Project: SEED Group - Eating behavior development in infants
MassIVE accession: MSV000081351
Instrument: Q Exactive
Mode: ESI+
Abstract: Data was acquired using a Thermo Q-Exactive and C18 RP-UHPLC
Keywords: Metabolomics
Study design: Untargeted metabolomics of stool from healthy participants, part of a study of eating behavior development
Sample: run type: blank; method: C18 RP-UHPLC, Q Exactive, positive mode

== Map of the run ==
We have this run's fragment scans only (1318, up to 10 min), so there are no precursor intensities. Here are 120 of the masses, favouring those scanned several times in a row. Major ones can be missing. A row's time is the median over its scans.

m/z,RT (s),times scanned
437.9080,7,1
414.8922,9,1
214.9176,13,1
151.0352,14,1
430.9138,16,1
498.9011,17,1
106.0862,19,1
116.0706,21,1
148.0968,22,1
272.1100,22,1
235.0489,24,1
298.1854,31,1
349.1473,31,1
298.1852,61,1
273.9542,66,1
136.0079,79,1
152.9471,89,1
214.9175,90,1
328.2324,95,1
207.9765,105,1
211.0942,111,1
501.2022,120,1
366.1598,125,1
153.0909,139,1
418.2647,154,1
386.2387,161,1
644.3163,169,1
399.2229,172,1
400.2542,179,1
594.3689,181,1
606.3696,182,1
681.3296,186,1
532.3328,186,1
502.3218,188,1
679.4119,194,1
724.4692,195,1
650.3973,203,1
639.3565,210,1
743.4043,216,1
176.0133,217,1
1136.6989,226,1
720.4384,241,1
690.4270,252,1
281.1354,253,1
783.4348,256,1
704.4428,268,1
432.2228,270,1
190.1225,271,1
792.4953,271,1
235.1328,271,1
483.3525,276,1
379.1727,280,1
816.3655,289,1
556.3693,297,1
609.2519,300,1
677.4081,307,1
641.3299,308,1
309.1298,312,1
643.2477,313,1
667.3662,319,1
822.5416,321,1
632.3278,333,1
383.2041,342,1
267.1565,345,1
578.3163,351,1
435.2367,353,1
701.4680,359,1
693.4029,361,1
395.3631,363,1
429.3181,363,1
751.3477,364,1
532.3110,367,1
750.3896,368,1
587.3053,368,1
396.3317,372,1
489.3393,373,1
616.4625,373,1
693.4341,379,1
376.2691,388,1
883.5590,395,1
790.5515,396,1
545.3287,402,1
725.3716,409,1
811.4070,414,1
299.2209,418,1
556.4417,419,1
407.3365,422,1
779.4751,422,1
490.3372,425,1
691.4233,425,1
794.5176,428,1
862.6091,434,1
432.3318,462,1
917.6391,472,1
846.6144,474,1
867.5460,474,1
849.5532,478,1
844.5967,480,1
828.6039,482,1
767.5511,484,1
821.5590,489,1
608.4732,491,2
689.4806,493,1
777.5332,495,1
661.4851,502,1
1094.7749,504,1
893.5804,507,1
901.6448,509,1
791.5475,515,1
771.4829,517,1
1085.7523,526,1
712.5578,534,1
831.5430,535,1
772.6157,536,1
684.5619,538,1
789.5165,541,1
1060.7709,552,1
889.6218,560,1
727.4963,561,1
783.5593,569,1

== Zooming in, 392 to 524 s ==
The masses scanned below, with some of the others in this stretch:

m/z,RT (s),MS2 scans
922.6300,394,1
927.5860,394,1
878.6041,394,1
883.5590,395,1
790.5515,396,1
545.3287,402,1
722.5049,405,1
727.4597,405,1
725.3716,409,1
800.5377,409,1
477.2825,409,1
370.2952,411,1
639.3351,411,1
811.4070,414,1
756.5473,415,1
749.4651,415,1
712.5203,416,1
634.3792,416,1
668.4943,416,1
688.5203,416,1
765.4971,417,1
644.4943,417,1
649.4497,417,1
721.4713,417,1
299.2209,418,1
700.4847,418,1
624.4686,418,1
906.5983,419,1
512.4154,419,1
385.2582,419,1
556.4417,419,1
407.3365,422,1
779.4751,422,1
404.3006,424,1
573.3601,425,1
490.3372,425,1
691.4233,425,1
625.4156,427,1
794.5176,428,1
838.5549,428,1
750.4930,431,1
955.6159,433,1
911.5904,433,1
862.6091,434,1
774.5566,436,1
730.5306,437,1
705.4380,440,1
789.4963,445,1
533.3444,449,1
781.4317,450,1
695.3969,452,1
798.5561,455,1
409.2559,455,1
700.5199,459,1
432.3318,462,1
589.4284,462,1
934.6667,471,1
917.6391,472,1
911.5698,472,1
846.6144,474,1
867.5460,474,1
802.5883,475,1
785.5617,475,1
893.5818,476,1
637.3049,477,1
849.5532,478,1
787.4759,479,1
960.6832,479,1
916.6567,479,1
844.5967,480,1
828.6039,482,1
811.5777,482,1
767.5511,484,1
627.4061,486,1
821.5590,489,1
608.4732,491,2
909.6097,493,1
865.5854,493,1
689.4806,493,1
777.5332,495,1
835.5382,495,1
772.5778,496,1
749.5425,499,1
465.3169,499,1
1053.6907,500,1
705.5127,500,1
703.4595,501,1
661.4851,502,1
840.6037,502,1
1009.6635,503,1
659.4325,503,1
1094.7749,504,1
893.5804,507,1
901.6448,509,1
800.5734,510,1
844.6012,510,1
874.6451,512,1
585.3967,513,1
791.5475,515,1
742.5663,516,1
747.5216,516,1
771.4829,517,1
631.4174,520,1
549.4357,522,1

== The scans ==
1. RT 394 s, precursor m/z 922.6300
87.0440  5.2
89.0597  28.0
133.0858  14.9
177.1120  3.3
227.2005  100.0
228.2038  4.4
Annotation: [M+NH4]+ of C44H88O18; a weak lead is CCCCCCCCCCCC(=O)OCCOCCOCCOCCOCCOCCOCCOCCOCCOCCOCCOCCOCCOCCOCCOCCO or something close to it. Class: Fatty Acyls.
Peaks: 227.2005: C14H27O2+; 89.0597: C4H9O2+; 87.0440: C4H7O2+

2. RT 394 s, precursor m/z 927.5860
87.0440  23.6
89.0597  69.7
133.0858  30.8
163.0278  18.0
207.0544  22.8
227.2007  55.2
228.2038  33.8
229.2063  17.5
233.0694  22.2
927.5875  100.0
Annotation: Elutes with scan 1, and together they fit one molecule, C44H88O18, as [M+NH4]+ there and [M+Na]+ here. So this ion is probably C44H88NaO18+.
Peaks: 927.5875: C44H88NaO18+ precursor; 227.2007: C14H27O2+; 89.0597: C4H9O2+; 87.0440: C4H7O2+

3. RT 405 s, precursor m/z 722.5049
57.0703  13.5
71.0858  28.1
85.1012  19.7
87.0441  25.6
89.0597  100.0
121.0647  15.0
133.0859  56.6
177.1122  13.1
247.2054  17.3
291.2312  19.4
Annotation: [M+NH4]+ of C37H68O12; a weak lead is CCCCCCCCCc1ccc(OCCOCCOCCOCCOCCOCCOCCOCCOCCOCCOCCO)cc1 or something close to it. Class: Phenol ethers.
Possible structures for C37H68O12 [M+NH4]+ (probability): CCCCCCCCCc1ccc(OCCOCCOCCOCCOCCOCCOCCOCCOCCOCCOCCO)cc1 37%; CCCCCCC(C)(C)c1ccc(OCCOCCOCCOCCOCCOCCOCCOCCOCCOCCOCCO)cc1 11%; CCC(C)CCC(CC)c1ccc(OCCOCCOCCOCCOCCOCCOCCOCCOCCOCCOCCO)cc1 6%; something else 46%
Peaks: 291.2312: C19H31O2+; 247.2054: C17H27O+; 121.0647: C8H9O+; 89.0597: C4H9O2+; 87.0441: C4H7O2+; 85.1012: C6H13+; 71.0858: C5H11+; 57.0703: C4H9+

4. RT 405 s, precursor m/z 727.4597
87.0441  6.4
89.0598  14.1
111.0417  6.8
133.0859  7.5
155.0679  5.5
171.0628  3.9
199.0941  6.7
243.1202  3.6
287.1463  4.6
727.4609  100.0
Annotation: Appears at about the same time as scan 3, and together they fit one molecule, C37H68O12, as [M+NH4]+ there and [M+Na]+ here. That would make the ion C37H68NaO12+.
Possible structures for C37H68O12 [M+Na]+ (probability): CCCCCCC(C)(C)c1ccc(OCCOCCOCCOCCOCCOCCOCCOCCOCCOCCOCCO)cc1 14%; CCCCCCCCCc1ccc(OCCOCCOCCOCCOCCOCCOCCOCCOCCOCCOCCO)cc1 6%; something else 80%
Peaks: 727.4609: C37H68NaO12+ precursor; 287.1463: C12H24NaO6+; 243.1202: C10H20NaO5+; 199.0941: C8H16NaO4+; 171.0628: C6H12NaO4+; 155.0679: C6H12NaO3+; 111.0417: C4H8NaO2+; 89.0598: C4H9O2+; 87.0441: C4H7O2+

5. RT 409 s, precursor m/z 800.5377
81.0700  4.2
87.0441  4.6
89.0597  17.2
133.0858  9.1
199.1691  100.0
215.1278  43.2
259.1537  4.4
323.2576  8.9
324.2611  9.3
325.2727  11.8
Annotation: Ion C39H78NO15+, likely [M+NH4]+ of C39H74O15; structure open. Class: Fatty Acyls.
Possible structures for C39H74O15 [M+NH4]+ (probability): CCCCCCCCCC(=O)OCCOCCOCCOCCOCCOCCOCCOCCOCCOCCOC(=O)CCCCCCCC(=O)O (in silico) 10%; something else 90%
Peaks: 325.2727: C20H37O3+; 323.2576: C20H35O3+; 259.1537: C13H23O5+; 215.1278: C11H19O4+; 199.1691: C12H23O2+; 89.0597: C4H9O2+; 87.0441: C4H7O2+; 81.0700: C6H9+

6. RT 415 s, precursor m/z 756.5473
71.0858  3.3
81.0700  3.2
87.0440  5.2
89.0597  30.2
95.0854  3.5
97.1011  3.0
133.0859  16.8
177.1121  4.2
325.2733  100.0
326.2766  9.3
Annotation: By mass alone: 89.0597 C4H9O2+, 87.0440 C4H7O2+. Possible markers: 89.0597 (polyethylene glycol unit).

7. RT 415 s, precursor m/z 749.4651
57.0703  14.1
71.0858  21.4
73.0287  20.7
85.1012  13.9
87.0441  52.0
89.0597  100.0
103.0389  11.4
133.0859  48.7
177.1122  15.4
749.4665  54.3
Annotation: By mass alone: 103.0389 C4H7O3+, 89.0597 C4H9O2+, 87.0441 C4H7O2+, 85.1012 C6H13+, 73.0287 C3H5O2+, 71.0858 C5H11+, 57.0703 C4H9+. Possible markers: 89.0597 (polyethylene glycol unit).

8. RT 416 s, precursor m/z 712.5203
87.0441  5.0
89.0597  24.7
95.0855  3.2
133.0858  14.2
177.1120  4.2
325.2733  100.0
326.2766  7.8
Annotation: Ion C36H74NO12+, likely [M+NH4]+ of C36H70O12; structure open.
Peaks: 325.2733: C20H37O3+; 89.0597: C4H9O2+; 87.0441: C4H7O2+

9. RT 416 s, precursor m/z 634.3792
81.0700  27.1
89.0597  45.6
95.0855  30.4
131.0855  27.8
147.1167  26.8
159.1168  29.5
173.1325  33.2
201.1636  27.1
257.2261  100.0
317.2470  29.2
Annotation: Ion formula probably C31H56NO12+. This spectrum alone may not be enough to confirm it.
Peaks: 317.2470: C21H33O2+; 257.2261: C19H29+; 201.1636: C15H21+; 173.1325: C13H17+; 159.1168: C12H15+; 147.1167: C11H15+; 131.0855: C10H11+; 95.0855: C7H11+; 89.0597: C4H9O2+; 81.0700: C6H9+

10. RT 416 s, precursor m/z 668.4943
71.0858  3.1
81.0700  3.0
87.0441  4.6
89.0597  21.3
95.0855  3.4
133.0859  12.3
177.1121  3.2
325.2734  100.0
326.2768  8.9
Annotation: Ion C34H70NO11+, likely [M+NH4]+ of C34H66O11; structure open.
Peaks: 325.2734: C20H37O3+; 89.0597: C4H9O2+; 87.0441: C4H7O2+

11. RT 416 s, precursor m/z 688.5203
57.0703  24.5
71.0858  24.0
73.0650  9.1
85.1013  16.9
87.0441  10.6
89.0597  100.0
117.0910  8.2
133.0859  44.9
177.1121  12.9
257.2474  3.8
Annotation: [M+NH4]+ of C34H70O12; a weak lead is CCCCCCCCCCCCOCCOCCOCCOCCOCCOCCOCCOCCOCCOCCOCCO or something close to it. Class: Organooxygen compounds.
Peaks: 117.0910: C6H13O2+; 89.0597: C4H9O2+; 87.0441: C4H7O2+; 85.1013: C6H13+; 73.0650: C4H9O+; 71.0858: C5H11+; 57.0703: C4H9+

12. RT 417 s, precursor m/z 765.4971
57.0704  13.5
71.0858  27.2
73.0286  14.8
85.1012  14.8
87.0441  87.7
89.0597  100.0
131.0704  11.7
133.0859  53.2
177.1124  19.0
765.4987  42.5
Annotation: Ion C37H74NaO14+, likely [M+Na]+ of C37H74O14; structure open. Class: Carboxylic acids and derivatives. Another ion of the same compound would help confirm this.
Peaks: 765.4987: C37H74NaO14+ precursor; 131.0704: C6H11O3+; 89.0597: C4H9O2+; 87.0441: C4H7O2+; 85.1012: C6H13+; 73.0286: C3H5O2+; 71.0858: C5H11+; 57.0704: C4H9+

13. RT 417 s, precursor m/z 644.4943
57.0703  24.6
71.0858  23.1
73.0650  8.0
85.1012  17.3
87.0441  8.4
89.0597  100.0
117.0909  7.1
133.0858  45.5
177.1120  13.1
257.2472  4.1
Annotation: [M+NH4]+ of C32H66O11; a weak lead is CCCCCCCCCCCCOCCOCCOCCOCCOCCOCCOCCOCCOCCOCCO or something close to it. Class: Organooxygen compounds.
Peaks: 257.2472: C16H33O2+; 117.0909: C6H13O2+; 89.0597: C4H9O2+; 87.0441: C4H7O2+; 85.1012: C6H13+; 73.0650: C4H9O+; 71.0858: C5H11+; 57.0703: C4H9+

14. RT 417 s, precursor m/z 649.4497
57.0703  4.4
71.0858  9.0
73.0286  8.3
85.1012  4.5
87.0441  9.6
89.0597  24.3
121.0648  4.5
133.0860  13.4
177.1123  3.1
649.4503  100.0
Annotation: Elutes with scan 13, and together they fit one molecule, C32H66O11, as [M+NH4]+ there and [M+Na]+ here. That would make the ion C32H66NaO11+.
Peaks: 649.4503: C32H66NaO11+ precursor; 121.0648: C8H9O+; 89.0597: C4H9O2+; 87.0441: C4H7O2+; 85.1012: C6H13+; 73.0286: C3H5O2+; 71.0858: C5H11+; 57.0703: C4H9+

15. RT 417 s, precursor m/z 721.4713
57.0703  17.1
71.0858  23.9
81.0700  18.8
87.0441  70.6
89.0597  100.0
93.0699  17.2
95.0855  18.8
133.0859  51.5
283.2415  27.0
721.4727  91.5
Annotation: Ion formula probably C35H70NaO13+. Another ion of the same compound would help confirm this.
Peaks: 721.4727: C35H70NaO13+ precursor; 283.2415: C21H31+; 95.0855: C7H11+; 93.0699: C7H9+; 89.0597: C4H9O2+; 87.0441: C4H7O2+; 81.0700: C6H9+; 71.0858: C5H11+; 57.0703: C4H9+

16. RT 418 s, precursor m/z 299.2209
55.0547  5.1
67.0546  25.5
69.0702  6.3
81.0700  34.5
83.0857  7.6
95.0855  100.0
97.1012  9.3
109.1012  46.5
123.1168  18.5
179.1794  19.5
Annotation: Ion C17H31O4+, likely [M+H]+ of C17H30O4; structure open.
Peaks: 179.1794: C13H23+; 123.1168: C9H15+; 109.1012: C8H13+; 97.1012: C7H13+; 95.0855: C7H11+; 83.0857: C6H11+; 81.0700: C6H9+; 69.0702: C5H9+; 67.0546: C5H7+; 55.0547: C4H7+

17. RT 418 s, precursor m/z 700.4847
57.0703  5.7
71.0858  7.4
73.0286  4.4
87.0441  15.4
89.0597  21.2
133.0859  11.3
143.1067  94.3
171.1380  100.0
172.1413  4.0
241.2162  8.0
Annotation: [M+NH4]+ of C34H66O13; a weak lead is CCCCCCCC(=O)OCCOCCOCCOCCOCCOCCOCCOCCOCCOCCOC(=O)CCCCC or something close to it. Class: Fatty Acyls.
Possible structures for C34H66O13 [M+NH4]+ (probability): CCCCCCCC(=O)OCCOCCOCCOCCOCCOCCOCCOCCOCCOCCOC(=O)CCCCC 24%; CCCCCC(=O)OCCOCCOCCOCCOCCOCCOCCOCCOCCOCCOC(=O)C(CC)CCCC 16%; something else 60%
Peaks: 241.2162: C15H29O2+; 171.1380: C10H19O2+; 143.1067: C8H15O2+; 89.0597: C4H9O2+; 87.0441: C4H7O2+; 73.0286: C3H5O2+; 71.0858: C5H11+; 57.0703: C4H9+

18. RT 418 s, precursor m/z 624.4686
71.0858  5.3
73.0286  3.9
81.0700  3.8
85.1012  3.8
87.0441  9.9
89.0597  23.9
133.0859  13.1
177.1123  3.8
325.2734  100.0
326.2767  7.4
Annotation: Ion formula probably C32H66NO10+.
Peaks: 325.2734: C20H37O3+; 89.0597: C4H9O2+; 87.0441: C4H7O2+; 71.0858: C5H11+

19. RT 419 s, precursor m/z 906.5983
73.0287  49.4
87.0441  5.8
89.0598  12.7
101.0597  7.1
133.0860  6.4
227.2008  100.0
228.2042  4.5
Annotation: By mass alone: 101.0597 C5H9O2+, 89.0598 C4H9O2+, 87.0441 C4H7O2+, 73.0287 C3H5O2+.

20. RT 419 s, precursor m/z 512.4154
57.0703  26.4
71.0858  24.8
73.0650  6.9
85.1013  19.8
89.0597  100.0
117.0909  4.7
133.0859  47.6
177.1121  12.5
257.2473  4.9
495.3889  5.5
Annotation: [M+NH4]+ of C26H54O8; a weak lead is Dodecylheptaglycol, CCCCCCCCCCCCOCCOCCOCCOCCOCCOCCOCCO or something close to it. Class: Organooxygen compounds.
Peaks: 495.3889: C26H55O8+ (NH3 lost); 257.2473: C16H33O2+; 117.0909: C6H13O2+; 89.0597: C4H9O2+; 85.1013: C6H13+; 73.0650: C4H9O+; 71.0858: C5H11+; 57.0703: C4H9+

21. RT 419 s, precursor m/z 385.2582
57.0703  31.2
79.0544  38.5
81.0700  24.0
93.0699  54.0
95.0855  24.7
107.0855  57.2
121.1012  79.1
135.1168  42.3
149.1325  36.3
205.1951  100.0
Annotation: Ion C21H37O6+, likely [M+H]+ of C21H36O6; structure open.
Peaks: 205.1951: C15H25+; 149.1325: C11H17+; 135.1168: C10H15+; 121.1012: C9H13+; 107.0855: C8H11+; 95.0855: C7H11+; 93.0699: C7H9+; 81.0700: C6H9+; 79.0544: C6H7+; 57.0703: C4H9+

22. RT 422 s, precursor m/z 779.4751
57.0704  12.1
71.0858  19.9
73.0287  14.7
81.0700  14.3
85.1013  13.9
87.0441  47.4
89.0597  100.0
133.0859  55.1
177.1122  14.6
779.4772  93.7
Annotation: [M+Na]+ of C37H72O15; a weak lead is CCCCCCCCCCCC(=O)OCCOCCOCCOCCOCCOCCOCCOCCOCCOCCOCCOCCC(=O)O or something close to it. Class: Carboxylic acids and derivatives. Another ion of the same compound would help confirm this.
Peaks: 779.4772: C37H72NaO15+ precursor; 89.0597: C4H9O2+; 87.0441: C4H7O2+; 85.1013: C6H13+; 81.0700: C6H9+; 73.0287: C3H5O2+; 71.0858: C5H11+; 57.0704: C4H9+

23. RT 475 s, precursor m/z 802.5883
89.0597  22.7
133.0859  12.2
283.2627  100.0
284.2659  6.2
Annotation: Ion C40H84NO14+, likely [M+NH4]+ of C40H80O14; structure open. Class: Fatty Acyls.
Possible structures for C40H80O14 [M+NH4]+ (probability): CCCCCCCCCCCCCCCC(=O)OCCOCCOCCOCCOCCOCCOCCOCCOCCOCCOCCOCCO 56%; something else 44%
Peaks: 283.2627: C18H35O2+; 89.0597: C4H9O2+

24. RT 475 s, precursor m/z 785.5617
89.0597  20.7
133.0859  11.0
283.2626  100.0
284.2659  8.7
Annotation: Elutes with scan 23, and the two masses fit one molecule, C40H80O14, as [M+NH4]+ there and [M+H]+ here. [M+H]+ of C40H80O14; probably CCCCCCCCCCCCCCCC(=O)OCCOCCOCCOCCOCCOCCOCCOCCOCCOCCOCCOCCO or a near isomer.
Peaks: 283.2626: C18H35O2+; 89.0597: C4H9O2+

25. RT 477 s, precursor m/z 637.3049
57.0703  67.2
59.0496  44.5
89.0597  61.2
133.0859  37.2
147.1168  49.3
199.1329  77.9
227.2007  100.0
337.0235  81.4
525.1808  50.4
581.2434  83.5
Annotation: Neutral losses: C4H8 to 581.2434. By mass alone: 147.1168 C11H15+, 89.0597 C4H9O2+, 59.0496 C3H7O+, 57.0703 C4H9+. Possible markers: 89.0597 (polyethylene glycol unit).

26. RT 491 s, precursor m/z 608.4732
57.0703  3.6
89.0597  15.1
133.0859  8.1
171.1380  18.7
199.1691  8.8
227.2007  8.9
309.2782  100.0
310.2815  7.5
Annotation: Ion C32H66NO9+, likely [M+NH4]+ of C32H62O9; structure open. Class: Fatty Acyls.
Possible structures for C32H62O9 [M+NH4]+ (probability): CCCCCCCCC=CCCCCCCCC(=O)OCCOCCOCCOCCOCCOCCOCCO (in silico) 17%; something else 83%
Peaks: 309.2782: C20H37O2+; 227.2007: C14H27O2+; 199.1691: C12H23O2+; 171.1380: C10H19O2+

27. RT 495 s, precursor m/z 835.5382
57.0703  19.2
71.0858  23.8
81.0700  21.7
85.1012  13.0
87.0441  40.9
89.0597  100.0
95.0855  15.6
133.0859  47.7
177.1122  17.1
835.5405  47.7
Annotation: By mass alone: 95.0855 C7H11+, 89.0597 C4H9O2+, 87.0441 C4H7O2+, 85.1012 C6H13+, 81.0700 C6H9+, 71.0858 C5H11+, 57.0703 C4H9+. Possible markers: 89.0597 (polyethylene glycol unit).

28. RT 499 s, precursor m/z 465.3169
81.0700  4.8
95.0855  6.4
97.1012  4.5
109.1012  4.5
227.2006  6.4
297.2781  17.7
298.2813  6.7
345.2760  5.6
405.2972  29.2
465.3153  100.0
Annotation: Tentative formulas, best first: C22H45N2O8+ 0.22. By mass alone: 109.1012 C8H13+, 97.1012 C7H13+, 95.0855 C7H11+, 81.0700 C6H9+.

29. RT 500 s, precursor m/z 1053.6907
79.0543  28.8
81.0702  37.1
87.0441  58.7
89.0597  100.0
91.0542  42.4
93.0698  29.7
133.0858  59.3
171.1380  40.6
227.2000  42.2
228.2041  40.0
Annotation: Ion formula probably C52H102NaO19+. Another ion of the same compound would help confirm this.
Peaks: 227.2000: C14H27O2+; 171.1380: C10H19O2+; 93.0698: C7H9+; 91.0542: C7H7+; 89.0597: C4H9O2+; 87.0441: C4H7O2+; 81.0702: C6H9+; 79.0543: C6H7+

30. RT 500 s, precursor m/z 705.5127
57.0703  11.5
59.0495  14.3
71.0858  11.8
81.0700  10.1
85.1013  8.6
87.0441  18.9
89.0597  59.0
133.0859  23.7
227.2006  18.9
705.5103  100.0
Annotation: Ion formula probably C36H74NaO11+. Another ion of the same compound would help confirm this.
Peaks: 705.5103: C36H74NaO11+ precursor; 227.2006: C14H27O2+; 89.0597: C4H9O2+; 87.0441: C4H7O2+; 85.1013: C6H13+; 81.0700: C6H9+; 71.0858: C5H11+; 59.0495: C3H7O+; 57.0703: C4H9+

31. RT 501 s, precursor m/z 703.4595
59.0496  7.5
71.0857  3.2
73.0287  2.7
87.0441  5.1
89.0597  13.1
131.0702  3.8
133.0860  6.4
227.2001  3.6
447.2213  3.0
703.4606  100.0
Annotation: Ion C35H68NaO12+, likely [M+Na]+ of C35H68O12; structure open. Another ion of the same compound would help confirm this.
Peaks: 703.4606: C35H68NaO12+ precursor; 447.2213: C19H36NaO10+; 227.2001: C14H27O2+; 131.0702: C6H11O3+; 89.0597: C4H9O2+; 87.0441: C4H7O2+; 73.0287: C3H5O2+; 71.0857: C5H11+; 59.0496: C3H7O+

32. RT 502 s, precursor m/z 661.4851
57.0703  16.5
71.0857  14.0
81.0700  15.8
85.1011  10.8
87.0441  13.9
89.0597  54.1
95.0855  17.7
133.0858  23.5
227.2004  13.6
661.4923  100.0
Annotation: By mass alone: 95.0855 C7H11+, 89.0597 C4H9O2+, 87.0441 C4H7O2+, 85.1011 C6H13+, 81.0700 C6H9+, 71.0857 C5H11+, 57.0703 C4H9+. Possible markers: 89.0597 (polyethylene glycol unit).

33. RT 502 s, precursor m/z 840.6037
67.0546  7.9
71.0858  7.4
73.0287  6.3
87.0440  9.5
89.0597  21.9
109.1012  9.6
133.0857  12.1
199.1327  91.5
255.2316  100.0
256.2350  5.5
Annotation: Ion C43H86NO14+, likely [M+NH4]+ of C43H82O14; structure open. A better scan would help confirm this.
Possible structures for C43H82O14 [M+NH4]+ (probability): CCCCCCCCCCCCCCCC(=O)OCCOCCOCCOCCOCCOCCOCCOCCOCCOC(=O)CCCCCCCC(=O)O (in silico) 12%; something else 88%
Peaks: 255.2316: C16H31O2+; 199.1327: C11H19O3+; 109.1012: C8H13+; 89.0597: C4H9O2+; 87.0440: C4H7O2+; 73.0287: C3H5O2+; 71.0858: C5H11+; 67.0546: C5H7+

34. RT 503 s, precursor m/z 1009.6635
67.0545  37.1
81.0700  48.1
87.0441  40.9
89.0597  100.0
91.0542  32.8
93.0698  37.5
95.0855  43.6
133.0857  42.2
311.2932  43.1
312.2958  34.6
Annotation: By mass alone: 95.0855 C7H11+, 93.0698 C7H9+, 91.0542 C7H7+, 89.0597 C4H9O2+, 87.0441 C4H7O2+, 81.0700 C6H9+, 67.0545 C5H7+. Possible markers: 91.0542 (benzyl or tropylium), 89.0597 (polyethylene glycol unit).

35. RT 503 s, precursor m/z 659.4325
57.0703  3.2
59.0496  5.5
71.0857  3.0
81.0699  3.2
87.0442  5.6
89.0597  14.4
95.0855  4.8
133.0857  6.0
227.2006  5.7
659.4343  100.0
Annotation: Ion formula probably C33H64NaO11+. Another ion of the same compound would help confirm this.
Peaks: 659.4343: C33H64NaO11+ precursor; 227.2006: C14H27O2+; 95.0855: C7H11+; 89.0597: C4H9O2+; 87.0442: C4H7O2+; 81.0699: C6H9+; 71.0857: C5H11+; 59.0496: C3H7O+; 57.0703: C4H9+

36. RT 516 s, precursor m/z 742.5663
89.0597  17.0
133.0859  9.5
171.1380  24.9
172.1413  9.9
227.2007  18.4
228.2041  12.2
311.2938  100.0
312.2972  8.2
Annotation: Ion formula probably C38H80NO12+.
Possible structures for C38H76O12 [M+NH4]+ (probability): CCCCCCCCCCCCCCCCCC(=O)OCCOCCOCCOCCOCCOCCOCCOCCOCCOCCO 50%; something else 50%
Peaks: 311.2938: C20H39O2+; 227.2007: C14H27O2+; 171.1380: C10H19O2+; 89.0597: C4H9O2+

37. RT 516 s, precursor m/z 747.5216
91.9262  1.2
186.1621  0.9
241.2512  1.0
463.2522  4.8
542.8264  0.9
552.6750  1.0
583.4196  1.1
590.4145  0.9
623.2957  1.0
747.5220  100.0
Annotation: [M+Na]+ of C38H76O12; a weak lead is CCCCCCCCCCCCCCCCCC(=O)OCCOCCOCCOCCOCCOCCOCCOCCOCCOCCO or something close to it. Another ion of the same compound would help confirm this.
Peaks: 747.5220: C38H76NaO12+ precursor; 583.4196: C31H60NaO8+; 463.2522: C20H40NaO10+

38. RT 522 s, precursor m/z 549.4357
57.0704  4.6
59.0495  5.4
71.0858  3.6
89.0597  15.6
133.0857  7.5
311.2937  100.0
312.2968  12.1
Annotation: Ion C30H61O8+, likely [M+H]+ of C30H60O8; structure open.
Possible structures for C30H60O8 [M+H]+ (probability): CCCCCCCCCCCCCCCCCC(=O)OCCOCCOCCOCCOCCOCCO 35%; something else 65%
Peaks: 311.2937: C20H39O2+; 59.0495: C3H7O+; 57.0704: C4H9+

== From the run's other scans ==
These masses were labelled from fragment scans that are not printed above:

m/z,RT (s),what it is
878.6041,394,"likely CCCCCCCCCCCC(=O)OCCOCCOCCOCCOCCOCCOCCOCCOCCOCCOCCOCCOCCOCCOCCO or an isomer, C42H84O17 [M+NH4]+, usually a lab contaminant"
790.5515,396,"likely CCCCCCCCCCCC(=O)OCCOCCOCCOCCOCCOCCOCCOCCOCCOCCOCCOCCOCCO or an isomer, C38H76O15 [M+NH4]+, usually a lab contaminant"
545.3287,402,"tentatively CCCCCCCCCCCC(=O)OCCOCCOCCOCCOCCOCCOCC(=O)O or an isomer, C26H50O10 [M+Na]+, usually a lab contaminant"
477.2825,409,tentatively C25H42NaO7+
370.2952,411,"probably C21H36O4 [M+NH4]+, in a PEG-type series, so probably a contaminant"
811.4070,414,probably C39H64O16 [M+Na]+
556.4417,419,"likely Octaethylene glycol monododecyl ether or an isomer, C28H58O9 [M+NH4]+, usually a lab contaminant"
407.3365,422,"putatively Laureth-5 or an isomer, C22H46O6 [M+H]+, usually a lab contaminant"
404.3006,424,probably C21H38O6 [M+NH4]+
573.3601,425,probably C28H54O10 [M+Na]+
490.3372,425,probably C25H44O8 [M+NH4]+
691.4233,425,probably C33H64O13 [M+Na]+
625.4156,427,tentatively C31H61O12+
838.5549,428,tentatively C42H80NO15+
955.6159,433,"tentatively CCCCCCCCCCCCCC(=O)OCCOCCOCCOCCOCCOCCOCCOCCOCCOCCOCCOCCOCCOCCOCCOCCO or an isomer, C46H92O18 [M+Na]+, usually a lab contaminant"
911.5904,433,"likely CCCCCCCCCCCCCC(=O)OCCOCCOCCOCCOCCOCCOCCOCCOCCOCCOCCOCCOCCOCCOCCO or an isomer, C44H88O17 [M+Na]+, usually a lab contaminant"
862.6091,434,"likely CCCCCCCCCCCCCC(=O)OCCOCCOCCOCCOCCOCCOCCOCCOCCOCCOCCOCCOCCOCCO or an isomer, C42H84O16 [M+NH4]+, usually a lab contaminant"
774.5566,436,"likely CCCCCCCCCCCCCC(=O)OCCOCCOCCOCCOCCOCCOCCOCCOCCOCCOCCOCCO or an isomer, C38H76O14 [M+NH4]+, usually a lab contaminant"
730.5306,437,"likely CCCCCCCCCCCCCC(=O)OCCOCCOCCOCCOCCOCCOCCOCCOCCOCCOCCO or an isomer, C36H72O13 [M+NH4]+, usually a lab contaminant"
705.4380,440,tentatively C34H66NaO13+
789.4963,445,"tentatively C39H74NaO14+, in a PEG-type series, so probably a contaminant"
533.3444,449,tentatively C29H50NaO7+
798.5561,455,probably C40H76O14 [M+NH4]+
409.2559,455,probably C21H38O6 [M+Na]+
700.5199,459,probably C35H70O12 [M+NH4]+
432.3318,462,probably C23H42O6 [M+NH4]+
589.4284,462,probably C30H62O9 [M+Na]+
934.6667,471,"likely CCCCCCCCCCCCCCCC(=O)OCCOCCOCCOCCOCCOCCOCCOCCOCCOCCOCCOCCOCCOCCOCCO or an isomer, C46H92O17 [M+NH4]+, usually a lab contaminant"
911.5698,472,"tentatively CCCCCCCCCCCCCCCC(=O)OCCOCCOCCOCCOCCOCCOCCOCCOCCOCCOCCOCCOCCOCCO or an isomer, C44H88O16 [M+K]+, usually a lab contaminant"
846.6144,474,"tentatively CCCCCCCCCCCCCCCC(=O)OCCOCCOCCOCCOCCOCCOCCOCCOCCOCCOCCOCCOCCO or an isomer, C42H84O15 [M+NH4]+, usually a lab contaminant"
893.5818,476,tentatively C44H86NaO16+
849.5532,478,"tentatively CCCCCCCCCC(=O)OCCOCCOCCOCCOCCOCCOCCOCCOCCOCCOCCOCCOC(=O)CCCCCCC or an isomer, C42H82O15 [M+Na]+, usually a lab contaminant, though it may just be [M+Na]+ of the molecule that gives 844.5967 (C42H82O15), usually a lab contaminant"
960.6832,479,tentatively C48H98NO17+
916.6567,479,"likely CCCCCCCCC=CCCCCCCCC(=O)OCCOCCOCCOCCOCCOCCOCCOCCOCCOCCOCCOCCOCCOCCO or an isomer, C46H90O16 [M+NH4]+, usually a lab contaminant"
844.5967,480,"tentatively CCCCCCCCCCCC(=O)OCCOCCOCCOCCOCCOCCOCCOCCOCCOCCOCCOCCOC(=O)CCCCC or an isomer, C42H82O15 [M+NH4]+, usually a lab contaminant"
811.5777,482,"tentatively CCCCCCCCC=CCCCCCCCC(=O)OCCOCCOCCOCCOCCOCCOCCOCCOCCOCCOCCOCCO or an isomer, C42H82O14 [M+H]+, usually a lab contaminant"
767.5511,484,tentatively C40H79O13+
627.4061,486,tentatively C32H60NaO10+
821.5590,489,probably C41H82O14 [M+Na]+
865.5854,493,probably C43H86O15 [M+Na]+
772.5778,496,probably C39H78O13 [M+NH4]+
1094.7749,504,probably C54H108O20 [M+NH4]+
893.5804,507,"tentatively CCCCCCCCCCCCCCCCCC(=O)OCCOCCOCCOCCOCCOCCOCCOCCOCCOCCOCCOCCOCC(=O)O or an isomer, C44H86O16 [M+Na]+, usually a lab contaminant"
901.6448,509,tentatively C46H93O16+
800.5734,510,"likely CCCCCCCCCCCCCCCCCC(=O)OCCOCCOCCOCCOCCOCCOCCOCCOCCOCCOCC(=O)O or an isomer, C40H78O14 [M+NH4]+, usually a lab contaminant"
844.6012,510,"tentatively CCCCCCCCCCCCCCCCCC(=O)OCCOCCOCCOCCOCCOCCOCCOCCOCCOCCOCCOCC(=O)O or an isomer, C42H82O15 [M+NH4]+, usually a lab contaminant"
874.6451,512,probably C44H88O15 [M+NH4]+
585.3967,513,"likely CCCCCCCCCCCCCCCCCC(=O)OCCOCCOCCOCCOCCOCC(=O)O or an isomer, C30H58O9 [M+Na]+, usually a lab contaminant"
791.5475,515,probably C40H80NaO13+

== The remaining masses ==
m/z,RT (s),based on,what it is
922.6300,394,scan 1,"tentatively CCCCCCCCCCCC(=O)OCCOCCOCCOCCOCCOCCOCCOCCOCCOCCOCCOCCOCCOCCOCCOCCO or an isomer, C44H88O18 [M+NH4]+, usually a lab contaminant"
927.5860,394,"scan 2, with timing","probably [M+Na]+ of the molecule that gives 922.6300 (C44H88O18), usually a lab contaminant"
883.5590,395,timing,"probably [M+Na]+ of the molecule that gives 878.6041 (C42H84O17), usually a lab contaminant"
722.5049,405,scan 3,"tentatively CCCCCCCCCc1ccc(OCCOCCOCCOCCOCCOCCOCCOCCOCCOCCOCCO)cc1 or an isomer, C37H68O12 [M+NH4]+, usually a lab contaminant"
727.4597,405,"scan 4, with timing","probably [M+Na]+ of the molecule that gives 722.5049 (C37H68O12), usually a lab contaminant"
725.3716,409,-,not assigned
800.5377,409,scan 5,probably C39H74O15 [M+NH4]+
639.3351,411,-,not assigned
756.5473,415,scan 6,not assigned
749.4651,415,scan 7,not assigned
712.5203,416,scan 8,probably C36H70O12 [M+NH4]+
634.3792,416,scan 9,tentatively C31H56NO12+
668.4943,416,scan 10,probably C34H66O11 [M+NH4]+
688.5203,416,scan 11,"tentatively CCCCCCCCCCCCOCCOCCOCCOCCOCCOCCOCCOCCOCCOCCOCCO or an isomer, C34H70O12 [M+NH4]+, usually a lab contaminant"
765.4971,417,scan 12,"probably C37H74O14 [M+Na]+, in a PEG-type series, so probably a contaminant"
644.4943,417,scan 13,"tentatively CCCCCCCCCCCCOCCOCCOCCOCCOCCOCCOCCOCCOCCOCCO or an isomer, C32H66O11 [M+NH4]+, usually a lab contaminant"
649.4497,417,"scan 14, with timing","probably [M+Na]+ of the molecule that gives 644.4943 (tentatively CCCCCCCCCCCCOCCOCCOCCOCCOCCOCCOCCOCCOCCOCCO or an isomer), usually a lab contaminant"
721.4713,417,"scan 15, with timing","tentatively C35H70NaO13+, though it may just be [M+H-2H2O]+ of the molecule that gives 779.4751 (C37H72O15), usually a lab contaminant"
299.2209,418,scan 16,probably C17H30O4 [M+H]+
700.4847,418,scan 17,"tentatively CCCCCCCC(=O)OCCOCCOCCOCCOCCOCCOCCOCCOCCOCCOC(=O)CCCCC or an isomer, C34H66O13 [M+NH4]+, usually a lab contaminant"
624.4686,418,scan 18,tentatively C32H66NO10+
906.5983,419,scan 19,not assigned
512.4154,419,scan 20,"tentatively Dodecylheptaglycol or an isomer, C26H54O8 [M+NH4]+, usually a lab contaminant"
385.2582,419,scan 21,probably C21H36O6 [M+H]+
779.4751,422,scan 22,"tentatively CCCCCCCCCCCC(=O)OCCOCCOCCOCCOCCOCCOCCOCCOCCOCCOCCOCCC(=O)O or an isomer, C37H72O15 [M+Na]+, usually a lab contaminant"
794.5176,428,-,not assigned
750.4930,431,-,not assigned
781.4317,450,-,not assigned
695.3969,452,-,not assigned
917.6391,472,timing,"probably [M+H]+ of the molecule that gives 934.6667 (C46H92O17), usually a lab contaminant"
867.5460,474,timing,"probably [M+K]+ of the molecule that gives 846.6144 (C42H84O15), usually a lab contaminant"
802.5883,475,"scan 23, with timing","probably [M+NH4]+ of the molecule that gives 785.5617 (C40H80O14), usually a lab contaminant"
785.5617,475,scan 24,"likely CCCCCCCCCCCCCCCC(=O)OCCOCCOCCOCCOCCOCCOCCOCCOCCOCCOCCOCCO or an isomer, C40H80O14 [M+H]+, usually a lab contaminant"
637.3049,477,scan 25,not assigned
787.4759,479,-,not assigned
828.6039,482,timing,"probably [M+NH4]+ of the molecule that gives 811.5777 (C42H82O14), usually a lab contaminant"
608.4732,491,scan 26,probably C32H62O9 [M+NH4]+
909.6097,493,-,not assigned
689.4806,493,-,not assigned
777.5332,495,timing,probably [M+Na]+ of the molecule that gives 772.5778 (C39H78O13)
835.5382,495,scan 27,not assigned
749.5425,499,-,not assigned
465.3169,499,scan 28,not assigned
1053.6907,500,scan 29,tentatively C52H102NaO19+
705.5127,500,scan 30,tentatively C36H74NaO11+
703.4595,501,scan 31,probably C35H68O12 [M+Na]+
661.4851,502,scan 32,not assigned
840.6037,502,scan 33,probably C43H82O14 [M+NH4]+
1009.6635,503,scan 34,not assigned
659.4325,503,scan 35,tentatively C33H64NaO11+
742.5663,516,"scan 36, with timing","probably [M+NH4]+ of the molecule that gives 747.5216 (C38H76O12), usually a lab contaminant"
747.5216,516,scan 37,"tentatively CCCCCCCCCCCCCCCCCC(=O)OCCOCCOCCOCCOCCOCCOCCOCCOCCOCCO or an isomer, C38H76O12 [M+Na]+, usually a lab contaminant"
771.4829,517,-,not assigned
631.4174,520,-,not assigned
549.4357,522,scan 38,probably C30H60O8 [M+H]+

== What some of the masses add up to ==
- At 394 s, 2 masses probably come from one molecule, tentatively CCCCCCCCCCCC(=O)OCCOCCOCCOCCOCCOCCOCCOCCOCCOCCOCCOCCOCCOCCOCCOCCO or an isomer (C44H88O18), usually a lab contaminant: 922.6300 [M+NH4]+ and 927.5860 [M+Na]+.
- At 394 s, 2 masses probably come from one molecule, likely CCCCCCCCCCCC(=O)OCCOCCOCCOCCOCCOCCOCCOCCOCCOCCOCCOCCOCCOCCOCCO or an isomer (C42H84O17), usually a lab contaminant: 878.6041 [M+NH4]+ and 883.5590 [M+Na]+.
- At 405 s, 2 masses probably come from one molecule, tentatively CCCCCCCCCc1ccc(OCCOCCOCCOCCOCCOCCOCCOCCOCCOCCOCCO)cc1 or an isomer (C37H68O12), usually a lab contaminant: 722.5049 [M+NH4]+ and 727.4597 [M+Na]+.
- At 417 s, 2 masses probably come from one molecule, tentatively CCCCCCCCCCCCOCCOCCOCCOCCOCCOCCOCCOCCOCCOCCO or an isomer (C32H66O11), usually a lab contaminant: 644.4943 [M+NH4]+ and 649.4497 [M+Na]+.
- At 471 s, 2 masses probably come from one molecule, likely CCCCCCCCCCCCCCCC(=O)OCCOCCOCCOCCOCCOCCOCCOCCOCCOCCOCCOCCOCCOCCOCCO or an isomer (C46H92O17), usually a lab contaminant: 934.6667 [M+NH4]+ and 917.6391 [M+H]+.
- At 474 s, 2 masses probably come from one molecule, tentatively CCCCCCCCCCCCCCCC(=O)OCCOCCOCCOCCOCCOCCOCCOCCOCCOCCOCCOCCOCCO or an isomer (C42H84O15), usually a lab contaminant: 846.6144 [M+NH4]+ and 867.5460 [M+K]+.
- At 475 s, 2 masses probably come from one molecule, likely CCCCCCCCCCCCCCCC(=O)OCCOCCOCCOCCOCCOCCOCCOCCOCCOCCOCCOCCO or an isomer (C40H80O14), usually a lab contaminant: 785.5617 [M+H]+ and 802.5883 [M+NH4]+.
- At 482 s, 2 masses probably come from one molecule, tentatively CCCCCCCCC=CCCCCCCCC(=O)OCCOCCOCCOCCOCCOCCOCCOCCOCCOCCOCCOCCO or an isomer (C42H82O14), usually a lab contaminant: 811.5777 [M+H]+ and 828.6039 [M+NH4]+.
- At 496 s, 2 masses probably come from one molecule, C39H78O13: 772.5778 [M+NH4]+ and 777.5332 [M+Na]+.
- At 516 s, 2 masses probably come from one molecule, tentatively CCCCCCCCCCCCCCCCCC(=O)OCCOCCOCCOCCOCCOCCOCCOCCOCCOCCO or an isomer (C38H76O12), usually a lab contaminant: 747.5216 [M+Na]+ and 742.5663 [M+NH4]+.